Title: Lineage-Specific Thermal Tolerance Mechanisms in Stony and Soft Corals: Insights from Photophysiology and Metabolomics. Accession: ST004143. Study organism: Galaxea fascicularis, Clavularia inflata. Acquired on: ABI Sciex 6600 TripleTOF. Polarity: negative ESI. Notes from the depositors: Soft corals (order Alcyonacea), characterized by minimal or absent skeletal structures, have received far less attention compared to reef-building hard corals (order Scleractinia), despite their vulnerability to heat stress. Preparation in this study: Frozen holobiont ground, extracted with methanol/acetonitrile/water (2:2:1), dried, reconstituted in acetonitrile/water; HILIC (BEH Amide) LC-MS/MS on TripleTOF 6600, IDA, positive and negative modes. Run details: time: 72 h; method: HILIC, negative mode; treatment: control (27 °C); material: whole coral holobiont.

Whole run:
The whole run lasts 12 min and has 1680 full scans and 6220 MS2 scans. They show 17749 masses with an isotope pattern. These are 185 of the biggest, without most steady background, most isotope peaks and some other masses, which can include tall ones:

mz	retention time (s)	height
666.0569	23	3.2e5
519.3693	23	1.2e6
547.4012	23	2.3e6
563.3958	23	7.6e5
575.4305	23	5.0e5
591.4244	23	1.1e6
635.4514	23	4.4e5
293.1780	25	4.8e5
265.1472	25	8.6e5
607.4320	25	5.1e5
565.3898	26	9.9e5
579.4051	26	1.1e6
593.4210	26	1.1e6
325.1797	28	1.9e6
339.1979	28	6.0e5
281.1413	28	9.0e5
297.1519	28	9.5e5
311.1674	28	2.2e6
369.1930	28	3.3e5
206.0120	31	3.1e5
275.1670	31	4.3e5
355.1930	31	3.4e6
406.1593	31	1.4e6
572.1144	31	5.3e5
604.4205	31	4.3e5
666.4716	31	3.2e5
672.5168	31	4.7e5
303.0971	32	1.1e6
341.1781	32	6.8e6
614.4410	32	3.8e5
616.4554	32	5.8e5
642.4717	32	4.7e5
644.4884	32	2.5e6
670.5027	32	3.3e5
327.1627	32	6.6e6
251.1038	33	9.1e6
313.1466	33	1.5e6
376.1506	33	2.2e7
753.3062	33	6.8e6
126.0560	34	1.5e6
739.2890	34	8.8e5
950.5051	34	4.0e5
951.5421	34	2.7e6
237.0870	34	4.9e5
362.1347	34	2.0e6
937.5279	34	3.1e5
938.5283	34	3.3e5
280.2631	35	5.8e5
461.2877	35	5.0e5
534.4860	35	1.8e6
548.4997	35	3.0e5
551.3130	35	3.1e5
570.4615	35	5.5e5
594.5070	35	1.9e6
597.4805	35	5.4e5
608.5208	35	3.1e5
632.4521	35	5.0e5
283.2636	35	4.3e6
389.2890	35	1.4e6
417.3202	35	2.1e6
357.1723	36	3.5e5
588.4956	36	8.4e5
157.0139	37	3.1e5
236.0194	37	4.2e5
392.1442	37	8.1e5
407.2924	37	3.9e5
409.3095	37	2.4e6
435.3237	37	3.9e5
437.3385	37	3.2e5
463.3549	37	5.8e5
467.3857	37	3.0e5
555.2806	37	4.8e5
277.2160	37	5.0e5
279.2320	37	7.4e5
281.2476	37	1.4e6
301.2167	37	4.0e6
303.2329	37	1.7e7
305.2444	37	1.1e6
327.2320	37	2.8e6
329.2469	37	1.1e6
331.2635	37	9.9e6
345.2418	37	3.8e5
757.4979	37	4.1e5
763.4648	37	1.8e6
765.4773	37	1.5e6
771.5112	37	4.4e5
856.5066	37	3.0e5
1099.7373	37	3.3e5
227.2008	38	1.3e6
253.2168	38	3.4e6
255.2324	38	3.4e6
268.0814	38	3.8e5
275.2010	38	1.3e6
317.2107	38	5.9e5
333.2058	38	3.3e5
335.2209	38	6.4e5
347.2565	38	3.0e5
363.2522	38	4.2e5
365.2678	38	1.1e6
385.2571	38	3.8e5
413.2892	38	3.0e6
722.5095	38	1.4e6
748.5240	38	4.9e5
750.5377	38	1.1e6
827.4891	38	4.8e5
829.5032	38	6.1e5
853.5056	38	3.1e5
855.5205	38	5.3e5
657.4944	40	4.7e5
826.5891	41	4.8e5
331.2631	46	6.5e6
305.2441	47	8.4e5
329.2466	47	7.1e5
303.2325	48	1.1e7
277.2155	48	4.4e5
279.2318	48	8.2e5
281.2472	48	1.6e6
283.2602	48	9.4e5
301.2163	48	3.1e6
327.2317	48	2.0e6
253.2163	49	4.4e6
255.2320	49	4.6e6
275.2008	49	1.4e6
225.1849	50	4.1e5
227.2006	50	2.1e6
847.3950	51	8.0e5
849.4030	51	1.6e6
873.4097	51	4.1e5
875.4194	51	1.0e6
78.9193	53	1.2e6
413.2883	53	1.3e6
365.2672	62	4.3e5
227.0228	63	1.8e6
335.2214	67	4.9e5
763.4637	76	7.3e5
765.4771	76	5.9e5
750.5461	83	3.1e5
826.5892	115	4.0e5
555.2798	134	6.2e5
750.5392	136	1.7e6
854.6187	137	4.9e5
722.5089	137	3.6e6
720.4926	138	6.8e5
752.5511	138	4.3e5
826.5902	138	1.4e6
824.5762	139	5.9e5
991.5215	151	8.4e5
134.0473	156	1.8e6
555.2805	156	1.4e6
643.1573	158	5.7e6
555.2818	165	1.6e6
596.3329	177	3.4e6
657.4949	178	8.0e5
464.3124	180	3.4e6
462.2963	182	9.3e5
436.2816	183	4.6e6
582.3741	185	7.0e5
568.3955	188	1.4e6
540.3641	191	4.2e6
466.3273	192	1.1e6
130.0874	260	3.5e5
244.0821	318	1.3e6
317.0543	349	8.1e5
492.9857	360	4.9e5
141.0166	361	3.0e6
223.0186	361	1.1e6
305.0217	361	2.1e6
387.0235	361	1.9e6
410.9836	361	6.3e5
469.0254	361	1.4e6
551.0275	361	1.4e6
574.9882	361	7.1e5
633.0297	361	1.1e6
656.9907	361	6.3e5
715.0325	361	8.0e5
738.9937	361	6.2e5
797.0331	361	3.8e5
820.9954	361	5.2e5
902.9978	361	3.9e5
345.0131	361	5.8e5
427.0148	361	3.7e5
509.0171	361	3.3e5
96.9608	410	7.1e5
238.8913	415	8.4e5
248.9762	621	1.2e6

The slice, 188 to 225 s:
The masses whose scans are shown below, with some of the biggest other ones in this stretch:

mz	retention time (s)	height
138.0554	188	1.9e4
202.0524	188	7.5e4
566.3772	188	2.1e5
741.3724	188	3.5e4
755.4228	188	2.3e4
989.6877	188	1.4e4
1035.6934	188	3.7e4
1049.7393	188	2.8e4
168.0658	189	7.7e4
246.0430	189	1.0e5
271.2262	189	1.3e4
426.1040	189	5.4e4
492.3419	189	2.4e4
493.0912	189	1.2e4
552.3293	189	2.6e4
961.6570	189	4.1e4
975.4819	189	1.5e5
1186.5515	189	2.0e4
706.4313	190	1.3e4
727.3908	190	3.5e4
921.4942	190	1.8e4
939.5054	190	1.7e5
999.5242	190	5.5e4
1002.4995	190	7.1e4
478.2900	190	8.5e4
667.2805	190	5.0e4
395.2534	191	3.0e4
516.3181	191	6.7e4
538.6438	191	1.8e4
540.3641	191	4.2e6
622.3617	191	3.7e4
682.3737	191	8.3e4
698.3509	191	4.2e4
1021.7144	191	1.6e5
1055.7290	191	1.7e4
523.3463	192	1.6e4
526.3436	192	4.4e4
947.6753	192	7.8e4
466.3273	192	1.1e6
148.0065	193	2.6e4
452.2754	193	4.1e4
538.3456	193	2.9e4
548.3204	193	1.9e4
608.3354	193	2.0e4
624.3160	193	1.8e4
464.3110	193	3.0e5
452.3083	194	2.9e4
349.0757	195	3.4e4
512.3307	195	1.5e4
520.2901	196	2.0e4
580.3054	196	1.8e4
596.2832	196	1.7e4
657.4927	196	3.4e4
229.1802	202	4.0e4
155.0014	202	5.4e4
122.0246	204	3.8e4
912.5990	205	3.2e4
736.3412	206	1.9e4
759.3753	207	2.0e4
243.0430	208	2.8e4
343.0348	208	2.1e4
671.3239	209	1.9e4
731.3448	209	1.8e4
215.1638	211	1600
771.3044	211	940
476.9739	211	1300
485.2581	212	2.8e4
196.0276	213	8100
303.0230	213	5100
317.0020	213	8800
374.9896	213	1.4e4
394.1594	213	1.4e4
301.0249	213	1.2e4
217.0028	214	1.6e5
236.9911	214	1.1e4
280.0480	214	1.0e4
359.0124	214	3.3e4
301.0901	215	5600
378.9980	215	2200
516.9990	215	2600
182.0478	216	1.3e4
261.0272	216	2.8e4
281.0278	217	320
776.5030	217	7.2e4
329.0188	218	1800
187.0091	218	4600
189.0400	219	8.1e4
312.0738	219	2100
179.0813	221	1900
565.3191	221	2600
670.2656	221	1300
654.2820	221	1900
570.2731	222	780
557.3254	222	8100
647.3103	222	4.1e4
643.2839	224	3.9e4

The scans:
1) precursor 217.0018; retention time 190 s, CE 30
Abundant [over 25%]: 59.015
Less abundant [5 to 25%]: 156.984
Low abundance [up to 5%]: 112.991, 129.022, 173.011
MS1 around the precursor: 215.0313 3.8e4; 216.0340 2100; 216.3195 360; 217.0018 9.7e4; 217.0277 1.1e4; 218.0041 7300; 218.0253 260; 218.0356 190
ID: Fragments with one fitting formula: 59.015 C2H3O2-. Tentative formulas, best first: C5H5N4O4S- 0.58; C4H11O6P2- 0.42. The first would be C5H6N4O4S as [M-H]-. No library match.

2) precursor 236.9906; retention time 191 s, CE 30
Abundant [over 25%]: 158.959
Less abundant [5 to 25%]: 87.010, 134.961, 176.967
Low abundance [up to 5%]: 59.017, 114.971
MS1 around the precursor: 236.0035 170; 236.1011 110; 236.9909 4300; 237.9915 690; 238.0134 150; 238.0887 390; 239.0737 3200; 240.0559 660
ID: Reads as inorganic or metal-containing ion. Confidence 0.80.

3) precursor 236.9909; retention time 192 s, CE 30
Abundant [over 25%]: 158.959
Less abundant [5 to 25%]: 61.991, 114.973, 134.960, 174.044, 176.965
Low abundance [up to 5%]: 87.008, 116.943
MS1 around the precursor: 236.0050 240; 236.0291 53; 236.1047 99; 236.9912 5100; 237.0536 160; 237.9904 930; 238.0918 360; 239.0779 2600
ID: Reads as inorganic or metal-containing ion. Confidence 0.80.

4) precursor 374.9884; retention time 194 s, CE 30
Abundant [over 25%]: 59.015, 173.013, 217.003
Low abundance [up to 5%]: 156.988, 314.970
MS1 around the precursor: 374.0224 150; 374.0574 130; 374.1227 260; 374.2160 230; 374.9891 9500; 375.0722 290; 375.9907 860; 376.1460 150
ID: Fragments with one fitting formula: 59.015 C2H3O2-. Tentative formulas, best first: C8H12N2O11PS- 0.09. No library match.

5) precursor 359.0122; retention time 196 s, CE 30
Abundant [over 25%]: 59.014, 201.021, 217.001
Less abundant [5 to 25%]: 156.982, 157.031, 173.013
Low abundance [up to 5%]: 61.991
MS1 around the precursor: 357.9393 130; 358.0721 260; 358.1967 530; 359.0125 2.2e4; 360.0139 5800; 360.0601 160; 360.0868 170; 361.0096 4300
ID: Fragments with one fitting formula: 59.014 C2H3O2-. Tentative formulas, best first: C10H15O10S2- 0.17. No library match.

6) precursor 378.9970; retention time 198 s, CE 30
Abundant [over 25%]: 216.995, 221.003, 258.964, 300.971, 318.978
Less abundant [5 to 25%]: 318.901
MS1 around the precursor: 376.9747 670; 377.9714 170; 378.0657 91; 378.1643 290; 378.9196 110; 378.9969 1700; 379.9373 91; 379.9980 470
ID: Reads as inorganic or metal-containing ion. Confidence 0.80.

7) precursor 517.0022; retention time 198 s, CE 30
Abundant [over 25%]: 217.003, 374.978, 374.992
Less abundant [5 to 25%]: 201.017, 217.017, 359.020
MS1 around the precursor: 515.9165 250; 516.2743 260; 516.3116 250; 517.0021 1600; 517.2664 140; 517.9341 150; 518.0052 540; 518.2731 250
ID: Reads as metal adduct ion. Confidence 0.51.

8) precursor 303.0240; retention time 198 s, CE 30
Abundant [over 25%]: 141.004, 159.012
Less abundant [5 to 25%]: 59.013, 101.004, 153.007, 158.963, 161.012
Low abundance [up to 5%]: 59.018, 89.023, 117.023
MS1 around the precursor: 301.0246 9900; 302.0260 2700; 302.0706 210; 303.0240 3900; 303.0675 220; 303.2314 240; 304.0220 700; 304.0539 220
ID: Fragments with one fitting formula: 59.013 C2H3O2-. Tentative formulas, best first: C11H9F2N2O4S- 0.12. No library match.

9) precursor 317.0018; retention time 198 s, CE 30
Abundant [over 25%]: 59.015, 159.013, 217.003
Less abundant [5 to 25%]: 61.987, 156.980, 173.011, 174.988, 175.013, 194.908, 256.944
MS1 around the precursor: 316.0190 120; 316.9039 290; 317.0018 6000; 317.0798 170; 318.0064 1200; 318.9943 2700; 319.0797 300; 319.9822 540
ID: Fragments with one fitting formula: 59.015 C2H3O2-. Tentative formulas, best first: C8H14ClN2O5S2- 0.11. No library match.

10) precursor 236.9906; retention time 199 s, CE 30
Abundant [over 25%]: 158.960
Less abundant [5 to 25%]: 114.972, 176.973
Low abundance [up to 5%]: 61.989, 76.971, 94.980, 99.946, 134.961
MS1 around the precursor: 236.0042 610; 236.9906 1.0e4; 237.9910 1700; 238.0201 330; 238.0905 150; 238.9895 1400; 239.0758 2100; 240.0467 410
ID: Reads as inorganic or metal-containing ion. Confidence 0.80.

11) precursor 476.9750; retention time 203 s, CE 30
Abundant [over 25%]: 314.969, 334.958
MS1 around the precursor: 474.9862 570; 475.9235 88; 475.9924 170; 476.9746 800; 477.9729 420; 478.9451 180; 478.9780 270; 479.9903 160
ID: Reads as inorganic or metal-containing ion. This scan alone may not settle the call. Confidence 0.74.

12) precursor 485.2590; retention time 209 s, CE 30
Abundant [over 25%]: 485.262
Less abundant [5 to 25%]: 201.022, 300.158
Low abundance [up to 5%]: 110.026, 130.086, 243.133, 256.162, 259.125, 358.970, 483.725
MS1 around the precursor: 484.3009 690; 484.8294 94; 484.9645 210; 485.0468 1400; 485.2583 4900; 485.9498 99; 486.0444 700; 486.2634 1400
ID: Tentative composition C22H37N4O8-. Confidence 0.50.
Annotated peaks: m/z 110.026 C5H4NO2-; m/z 300.158 C13H22N3O5-; m/z 485.262 C22H37N4O8- (precursor)

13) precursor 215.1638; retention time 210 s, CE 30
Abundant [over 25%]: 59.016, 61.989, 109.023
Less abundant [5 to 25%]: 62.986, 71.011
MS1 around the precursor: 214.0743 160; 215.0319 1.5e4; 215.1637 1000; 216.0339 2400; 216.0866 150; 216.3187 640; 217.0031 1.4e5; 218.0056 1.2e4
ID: Tentative composition C12H23O3-. Some main peaks are unassigned, so the spectrum may be mixed. The spectrum may be mixed.

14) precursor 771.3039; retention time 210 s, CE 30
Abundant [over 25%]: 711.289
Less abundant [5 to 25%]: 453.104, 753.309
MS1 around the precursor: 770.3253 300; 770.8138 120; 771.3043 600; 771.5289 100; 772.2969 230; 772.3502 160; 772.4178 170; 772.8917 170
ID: Tentative composition C36H51O18-. This ion alone may not settle the call. Confidence 0.73.
Annotated peaks: m/z 711.289 C34H47O16-

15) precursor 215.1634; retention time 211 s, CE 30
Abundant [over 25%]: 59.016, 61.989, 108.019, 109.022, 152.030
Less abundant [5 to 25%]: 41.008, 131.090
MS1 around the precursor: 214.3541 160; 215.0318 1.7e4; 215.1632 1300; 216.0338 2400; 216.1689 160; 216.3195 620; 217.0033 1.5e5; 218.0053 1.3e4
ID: Tentative composition C12H23O3-. Some main peaks are unassigned, so the spectrum may be mixed. The spectrum may be mixed.

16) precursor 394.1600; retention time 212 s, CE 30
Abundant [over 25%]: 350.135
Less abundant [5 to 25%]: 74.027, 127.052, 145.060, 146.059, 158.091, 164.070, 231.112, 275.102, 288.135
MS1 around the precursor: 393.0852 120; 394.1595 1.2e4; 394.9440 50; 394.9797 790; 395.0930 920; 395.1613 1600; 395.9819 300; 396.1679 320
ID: C18H24N3O7-; most likely C18H25N3O7 as [M-H]-. No structure assigned. Confidence 0.97.
Annotated peaks: m/z 127.052 C5H7N2O2-; m/z 145.060 C5H9N2O3-; m/z 146.059 C9H8NO-; m/z 158.091 C6H12N3O2-; m/z 164.070 C9H10NO2-; m/z 231.112 C13H15N2O2-; m/z 275.102 C14H15N2O4-; m/z 288.135 C15H18N3O3-; m/z 350.135 C16H20N3O6-
Structure candidates for C18H25N3O7 [M-H]-, most likely first: 20% Glu-Phe-Thr, CC(O)C(NC(=O)C(Cc1ccccc1)NC(=O)C(N)CCC(=O)O)C(=O)O; 80% not listed

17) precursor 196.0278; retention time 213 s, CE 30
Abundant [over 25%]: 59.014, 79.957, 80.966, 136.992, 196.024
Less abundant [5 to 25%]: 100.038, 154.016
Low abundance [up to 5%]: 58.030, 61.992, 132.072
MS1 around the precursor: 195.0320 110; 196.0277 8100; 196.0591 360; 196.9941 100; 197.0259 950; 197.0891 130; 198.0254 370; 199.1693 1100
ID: C5H10NO5S-; most likely C5H11NO5S as [M-H]-. No structure assigned. Confidence 1.00. Class: Organic sulfonic acids and derivatives.
Annotated peaks: m/z 59.014 C2H3O2-; m/z 80.966 HO3S-; m/z 136.992 C3H5O4S-; m/z 154.016 C3H8NO4S-
Structure candidates for C5H11NO5S [M-H]-, most likely first: 6% CC(=O)NC(CO)CS(=O)(=O)O (in silico); 5% 3-[acetyl(hydroxy)amino]propane-1-sulfonic acid, CC(=O)N(O)CCCS(=O)(=O)O; 89% not listed

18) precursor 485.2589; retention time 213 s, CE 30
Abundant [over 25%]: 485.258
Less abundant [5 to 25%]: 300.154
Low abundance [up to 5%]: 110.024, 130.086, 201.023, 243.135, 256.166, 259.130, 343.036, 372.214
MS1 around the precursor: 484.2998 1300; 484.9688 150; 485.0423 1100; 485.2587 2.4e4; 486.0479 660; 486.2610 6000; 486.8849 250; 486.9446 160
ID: Tentative composition C22H37N4O8-. Confidence 0.50.
Annotated peaks: m/z 110.024 C5H4NO2-; m/z 243.135 C11H19N2O4-; m/z 256.166 C12H22N3O3-; m/z 259.130 C11H19N2O5-; m/z 300.154 C13H22N3O5-; m/z 372.214 C17H30N3O6-; m/z 485.258 C22H37N4O8- (precursor)

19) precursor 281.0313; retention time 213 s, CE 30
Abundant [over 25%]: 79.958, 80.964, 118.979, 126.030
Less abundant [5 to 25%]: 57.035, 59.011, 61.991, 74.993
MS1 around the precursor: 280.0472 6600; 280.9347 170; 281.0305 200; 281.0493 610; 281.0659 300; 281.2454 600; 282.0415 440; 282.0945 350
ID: Mass differences fit C6H10O5 to 118.979. Fragments with one fitting formula: 57.035 C3H5O-. Tentative formulas, best first: C9H13O8S- 0.20. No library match. The spectrum may be mixed.

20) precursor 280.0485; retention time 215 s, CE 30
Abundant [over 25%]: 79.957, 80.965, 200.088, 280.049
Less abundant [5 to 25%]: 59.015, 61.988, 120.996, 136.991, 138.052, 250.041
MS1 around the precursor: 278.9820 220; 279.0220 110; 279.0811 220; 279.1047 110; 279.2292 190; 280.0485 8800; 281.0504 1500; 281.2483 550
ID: Tentative composition C9H14NO7S-. Confidence 0.85.
Annotated peaks: m/z 59.015 C2H3O2-; m/z 80.965 HO3S-; m/z 120.996 C3H5O3S-; m/z 136.991 C3H5O4S-; m/z 250.041 C8H12NO6S-; m/z 280.049 C9H14NO7S- (precursor)

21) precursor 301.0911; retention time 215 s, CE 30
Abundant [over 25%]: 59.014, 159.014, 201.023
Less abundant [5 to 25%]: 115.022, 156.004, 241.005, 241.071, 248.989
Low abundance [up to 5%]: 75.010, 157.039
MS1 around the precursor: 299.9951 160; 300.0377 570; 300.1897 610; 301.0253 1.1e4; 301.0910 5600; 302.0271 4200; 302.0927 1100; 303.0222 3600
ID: Tentative composition C13H17O8-. This scan alone may not settle the call. Confidence 0.79. The spectrum may be mixed.
Annotated peaks: m/z 59.014 C2H3O2-; m/z 75.010 C2H3O3-; m/z 241.071 C11H13O6-

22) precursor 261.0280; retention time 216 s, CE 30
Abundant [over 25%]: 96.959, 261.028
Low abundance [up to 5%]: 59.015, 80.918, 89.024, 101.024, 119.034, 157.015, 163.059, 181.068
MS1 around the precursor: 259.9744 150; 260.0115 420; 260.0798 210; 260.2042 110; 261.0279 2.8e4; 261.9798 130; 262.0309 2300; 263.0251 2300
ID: C6H13O9S-; most likely C6H14O9S as [M-H]-. No structure assigned. Confidence 1.00. Class: Organic sulfuric acids and derivatives.
Annotated peaks: m/z 96.959 HO4S-; m/z 261.028 C6H13O9S- (precursor)
Structure candidates for C6H14O9S [M-H]-, most likely first: 11% O=S(=O)(O)OCC(O)C(O)C(O)C(O)CO (in silico); 89% not listed

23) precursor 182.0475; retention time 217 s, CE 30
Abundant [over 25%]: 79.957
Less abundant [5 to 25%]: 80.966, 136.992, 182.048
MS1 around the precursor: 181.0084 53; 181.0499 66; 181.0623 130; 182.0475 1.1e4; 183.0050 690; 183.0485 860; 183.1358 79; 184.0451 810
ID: C5H12NO4S-; most likely C5H13NO4S as [M-H]-. No structure assigned. Confidence 0.98. Class: Organic sulfonic acids and derivatives.
Annotated peaks: m/z 80.966 HO3S-; m/z 136.992 C3H5O4S-; m/z 182.048 C5H12NO4S- (precursor)
Structure candidates for C5H13NO4S [M-H]-, most likely first: 14% CN(C)C(O)CCS(=O)(=O)O (in silico); 86% not listed

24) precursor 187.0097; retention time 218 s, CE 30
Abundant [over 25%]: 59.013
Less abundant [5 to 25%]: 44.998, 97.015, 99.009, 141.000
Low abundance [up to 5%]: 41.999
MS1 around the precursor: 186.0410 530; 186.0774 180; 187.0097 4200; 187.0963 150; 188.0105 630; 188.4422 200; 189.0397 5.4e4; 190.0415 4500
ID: No confident formula. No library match.

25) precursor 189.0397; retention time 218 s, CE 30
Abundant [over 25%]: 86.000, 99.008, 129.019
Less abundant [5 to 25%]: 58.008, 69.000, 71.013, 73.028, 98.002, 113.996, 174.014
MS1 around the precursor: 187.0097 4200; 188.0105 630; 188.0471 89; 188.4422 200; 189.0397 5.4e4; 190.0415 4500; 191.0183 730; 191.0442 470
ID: The ion is C7H9O6-. Confidence 0.91.
Annotated peaks: m/z 69.000 C3HO2-; m/z 71.013 C3H3O2-; m/z 73.028 C3H5O2-; m/z 99.008 C4H3O3-; m/z 129.019 C5H5O4-

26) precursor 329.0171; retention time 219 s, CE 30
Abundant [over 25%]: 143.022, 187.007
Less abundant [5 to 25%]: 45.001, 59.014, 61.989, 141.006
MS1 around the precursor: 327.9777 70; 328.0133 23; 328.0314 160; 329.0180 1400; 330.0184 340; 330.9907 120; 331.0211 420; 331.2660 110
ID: Fragments with one fitting formula: 59.014 C2H3O2-. Tentative formulas, best first: C12H7F2N2O7- 0.23. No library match.

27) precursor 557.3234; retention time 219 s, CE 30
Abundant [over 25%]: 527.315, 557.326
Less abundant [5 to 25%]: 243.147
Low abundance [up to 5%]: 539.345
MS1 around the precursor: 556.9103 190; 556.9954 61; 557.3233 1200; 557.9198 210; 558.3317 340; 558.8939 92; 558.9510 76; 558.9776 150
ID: C25H45N6O8-; most likely C25H46N6O8 as [M-H]-. No structure assigned. This scan alone may not settle the call. Confidence 0.75.
Annotated peaks: m/z 527.315 C24H43N6O7-; m/z 557.326 C25H45N6O8- (precursor)

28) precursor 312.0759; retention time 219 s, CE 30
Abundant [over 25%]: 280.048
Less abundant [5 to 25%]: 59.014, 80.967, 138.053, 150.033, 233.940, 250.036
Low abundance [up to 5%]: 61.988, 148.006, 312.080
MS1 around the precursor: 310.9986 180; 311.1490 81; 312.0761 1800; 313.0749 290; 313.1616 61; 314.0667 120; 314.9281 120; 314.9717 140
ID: C10H18NO8S-; most likely C10H19NO8S as [M-H]-. No structure assigned. Confidence 0.76.
Annotated peaks: m/z 59.014 C2H3O2-; m/z 148.006 C4H6NO3S-; m/z 250.036 C8H12NO6S-; m/z 280.048 C9H14NO7S-

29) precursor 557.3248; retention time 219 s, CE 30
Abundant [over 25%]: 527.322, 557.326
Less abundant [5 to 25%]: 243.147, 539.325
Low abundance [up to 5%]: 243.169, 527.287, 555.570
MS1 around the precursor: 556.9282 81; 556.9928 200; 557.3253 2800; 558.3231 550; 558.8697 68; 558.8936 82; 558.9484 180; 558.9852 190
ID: C25H45N6O8-; most likely C25H46N6O8 as [M-H]-. No structure assigned. Confidence 0.80.
Annotated peaks: m/z 527.287 C23H39N6O8-; m/z 527.322 C24H43N6O7-; m/z 539.325 C25H43N6O7-; m/z 557.326 C25H45N6O8- (precursor)

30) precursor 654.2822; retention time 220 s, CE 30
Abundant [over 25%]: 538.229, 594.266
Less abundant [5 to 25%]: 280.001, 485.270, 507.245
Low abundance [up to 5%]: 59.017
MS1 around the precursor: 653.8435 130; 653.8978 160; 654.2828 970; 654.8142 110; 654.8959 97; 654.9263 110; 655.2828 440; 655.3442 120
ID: Mass differences fit C2H4O2 to 594.266. Tentative formulas, best first: C42H40NO6- 0.17. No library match.

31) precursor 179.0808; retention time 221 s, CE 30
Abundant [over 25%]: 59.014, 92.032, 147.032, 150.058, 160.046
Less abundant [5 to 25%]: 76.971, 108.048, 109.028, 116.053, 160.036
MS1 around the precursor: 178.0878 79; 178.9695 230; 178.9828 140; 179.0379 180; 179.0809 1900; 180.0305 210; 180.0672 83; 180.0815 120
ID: C9H11N2O2-; most likely C9H12N2O2 as [M-H]-. No structure assigned. This scan alone may not settle the call. Confidence 0.85.
Annotated peaks: m/z 59.014 C2H3O2-; m/z 109.028 C6H5O2-; m/z 150.058 C8H8NO2-
Structure candidates for C9H12N2O2 [M-H]-, most likely first: 21% 5-Hydroxykynurenamine, NCCC(=O)c1cc(O)ccc1N; 10% 3-Hydroxykynurenamine, NCCC(=O)c1cccc(O)c1N; 69% not listed

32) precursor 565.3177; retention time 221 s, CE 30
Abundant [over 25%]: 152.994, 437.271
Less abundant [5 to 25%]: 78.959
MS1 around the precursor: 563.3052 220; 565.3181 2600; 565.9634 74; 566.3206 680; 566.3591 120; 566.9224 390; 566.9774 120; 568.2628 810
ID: Tentative composition C27H49O12-. This ion alone may not settle the call. Confidence 0.50.
Annotated peaks: m/z 437.271 C21H41O9-

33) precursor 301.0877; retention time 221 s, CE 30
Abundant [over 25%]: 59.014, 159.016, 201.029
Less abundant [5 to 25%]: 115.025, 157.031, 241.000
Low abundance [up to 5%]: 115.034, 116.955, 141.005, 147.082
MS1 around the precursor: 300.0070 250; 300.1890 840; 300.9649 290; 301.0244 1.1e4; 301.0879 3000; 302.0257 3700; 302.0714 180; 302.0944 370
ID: Tentative composition C13H17O8-. This scan alone may not settle the call. Some main peaks are unassigned, so the spectrum may be mixed. The spectrum may be mixed.

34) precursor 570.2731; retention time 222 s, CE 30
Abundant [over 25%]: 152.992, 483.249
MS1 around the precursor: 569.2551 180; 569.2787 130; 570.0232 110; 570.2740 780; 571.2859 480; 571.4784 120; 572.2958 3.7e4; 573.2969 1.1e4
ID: The ion is C28H45NO9P-. Confidence 0.90. Class: Glycerophospholipids. This scan alone may not settle the call.
Annotated peaks: m/z 483.249 C25H40O7P-

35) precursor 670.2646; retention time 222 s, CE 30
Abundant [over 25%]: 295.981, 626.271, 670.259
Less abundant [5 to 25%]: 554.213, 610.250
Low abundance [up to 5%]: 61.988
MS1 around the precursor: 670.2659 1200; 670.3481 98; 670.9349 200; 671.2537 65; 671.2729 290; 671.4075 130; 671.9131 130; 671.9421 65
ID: Mass differences fit C2H4O2 to 610.250. Tentative formulas, best first: C26H44N3O17- 0.38; C38H40NO10- 0.29. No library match.

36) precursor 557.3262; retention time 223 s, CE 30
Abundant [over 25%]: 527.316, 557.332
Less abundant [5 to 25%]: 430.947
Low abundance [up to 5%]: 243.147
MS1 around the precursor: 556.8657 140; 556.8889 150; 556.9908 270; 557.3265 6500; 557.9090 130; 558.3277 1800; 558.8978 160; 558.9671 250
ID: C25H45N6O8-; most likely C25H46N6O8 as [M-H]-. No structure assigned. This scan alone may not settle the call. Confidence 0.75.
Annotated peaks: m/z 527.316 C24H43N6O7-; m/z 557.332 C25H45N6O8- (precursor)

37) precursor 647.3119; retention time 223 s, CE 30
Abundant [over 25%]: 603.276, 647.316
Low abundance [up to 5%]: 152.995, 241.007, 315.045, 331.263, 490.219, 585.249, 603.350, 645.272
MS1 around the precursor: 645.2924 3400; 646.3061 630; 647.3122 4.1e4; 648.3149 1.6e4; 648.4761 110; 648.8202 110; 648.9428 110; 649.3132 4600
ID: The ion is C31H52O12P-. This scan alone may not settle the call.

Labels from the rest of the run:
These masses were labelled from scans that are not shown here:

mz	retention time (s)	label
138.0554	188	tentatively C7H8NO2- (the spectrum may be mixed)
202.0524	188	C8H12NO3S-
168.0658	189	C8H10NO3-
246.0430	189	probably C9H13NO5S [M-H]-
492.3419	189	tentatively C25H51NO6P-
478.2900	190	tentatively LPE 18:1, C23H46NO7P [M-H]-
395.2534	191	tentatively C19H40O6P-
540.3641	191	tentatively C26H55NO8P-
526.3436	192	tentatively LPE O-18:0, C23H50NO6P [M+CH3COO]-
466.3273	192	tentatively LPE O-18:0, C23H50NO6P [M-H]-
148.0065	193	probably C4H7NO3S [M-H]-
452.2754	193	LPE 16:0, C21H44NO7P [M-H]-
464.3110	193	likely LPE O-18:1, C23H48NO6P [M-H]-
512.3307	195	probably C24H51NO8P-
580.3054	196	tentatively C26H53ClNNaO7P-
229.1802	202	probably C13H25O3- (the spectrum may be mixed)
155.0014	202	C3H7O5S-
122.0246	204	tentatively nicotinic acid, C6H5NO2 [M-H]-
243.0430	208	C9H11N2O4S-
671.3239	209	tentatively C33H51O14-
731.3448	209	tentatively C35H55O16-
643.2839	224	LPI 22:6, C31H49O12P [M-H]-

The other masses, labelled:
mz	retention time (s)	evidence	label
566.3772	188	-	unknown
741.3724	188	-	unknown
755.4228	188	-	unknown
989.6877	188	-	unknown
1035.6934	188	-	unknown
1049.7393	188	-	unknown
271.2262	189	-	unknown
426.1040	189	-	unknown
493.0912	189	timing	probably [2M-H]- of the molecule that gives 246.0430 (C9H13NO5S)
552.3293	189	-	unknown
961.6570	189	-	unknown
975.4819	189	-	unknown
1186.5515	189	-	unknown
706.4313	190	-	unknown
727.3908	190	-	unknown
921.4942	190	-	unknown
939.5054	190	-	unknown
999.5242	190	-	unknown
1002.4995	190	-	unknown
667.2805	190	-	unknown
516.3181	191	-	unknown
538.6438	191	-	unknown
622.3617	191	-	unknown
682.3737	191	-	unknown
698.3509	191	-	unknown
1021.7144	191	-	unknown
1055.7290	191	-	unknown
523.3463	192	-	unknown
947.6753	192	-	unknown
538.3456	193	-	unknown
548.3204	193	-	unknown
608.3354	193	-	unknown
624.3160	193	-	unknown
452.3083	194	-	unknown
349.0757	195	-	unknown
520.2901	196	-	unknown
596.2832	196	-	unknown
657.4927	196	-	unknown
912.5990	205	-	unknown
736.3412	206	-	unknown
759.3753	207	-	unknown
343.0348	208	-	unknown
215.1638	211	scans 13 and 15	tentatively C12H23O3- (the spectrum may be mixed)
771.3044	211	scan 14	tentatively C36H51O18-
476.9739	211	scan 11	probably an inorganic or metal-containing ion
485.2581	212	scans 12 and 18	tentatively C22H37N4O8-
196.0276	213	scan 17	probably C5H11NO5S [M-H]-
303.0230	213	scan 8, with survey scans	probably an isotope peak of 301.0249
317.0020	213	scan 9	unknown
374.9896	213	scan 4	unknown
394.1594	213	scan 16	probably C18H25N3O7 [M-H]-
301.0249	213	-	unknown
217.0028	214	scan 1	unknown
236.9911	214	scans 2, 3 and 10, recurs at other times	probably an inorganic or metal-containing ion (perhaps background, or a peak's tail)
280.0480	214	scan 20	tentatively C9H14NO7S-
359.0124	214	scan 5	unknown
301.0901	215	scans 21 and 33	tentatively C13H17O8- (the spectrum may be mixed)
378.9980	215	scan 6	probably an inorganic or metal-containing ion
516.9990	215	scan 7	probably a metal adduct ion
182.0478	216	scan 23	probably C5H13NO4S [M-H]-
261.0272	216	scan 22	probably C6H14O9S [M-H]-
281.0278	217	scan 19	unknown
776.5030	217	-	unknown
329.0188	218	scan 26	unknown
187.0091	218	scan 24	unknown
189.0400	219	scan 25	C7H9O6-
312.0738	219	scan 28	probably C10H19NO8S [M-H]-
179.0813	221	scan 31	probably C9H12N2O2 [M-H]-
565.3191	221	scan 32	tentatively C27H49O12-
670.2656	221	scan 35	unknown
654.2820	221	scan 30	unknown
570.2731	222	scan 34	probably C28H45NO9P-
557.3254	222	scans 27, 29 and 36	probably C25H46N6O8 [M-H]-
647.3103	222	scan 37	probably C31H52O12P-

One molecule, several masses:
- At 189 s, 2 masses probably come from one molecule, C9H13NO5S: 246.0430 [M-H]- and 493.0912 [2M-H]-.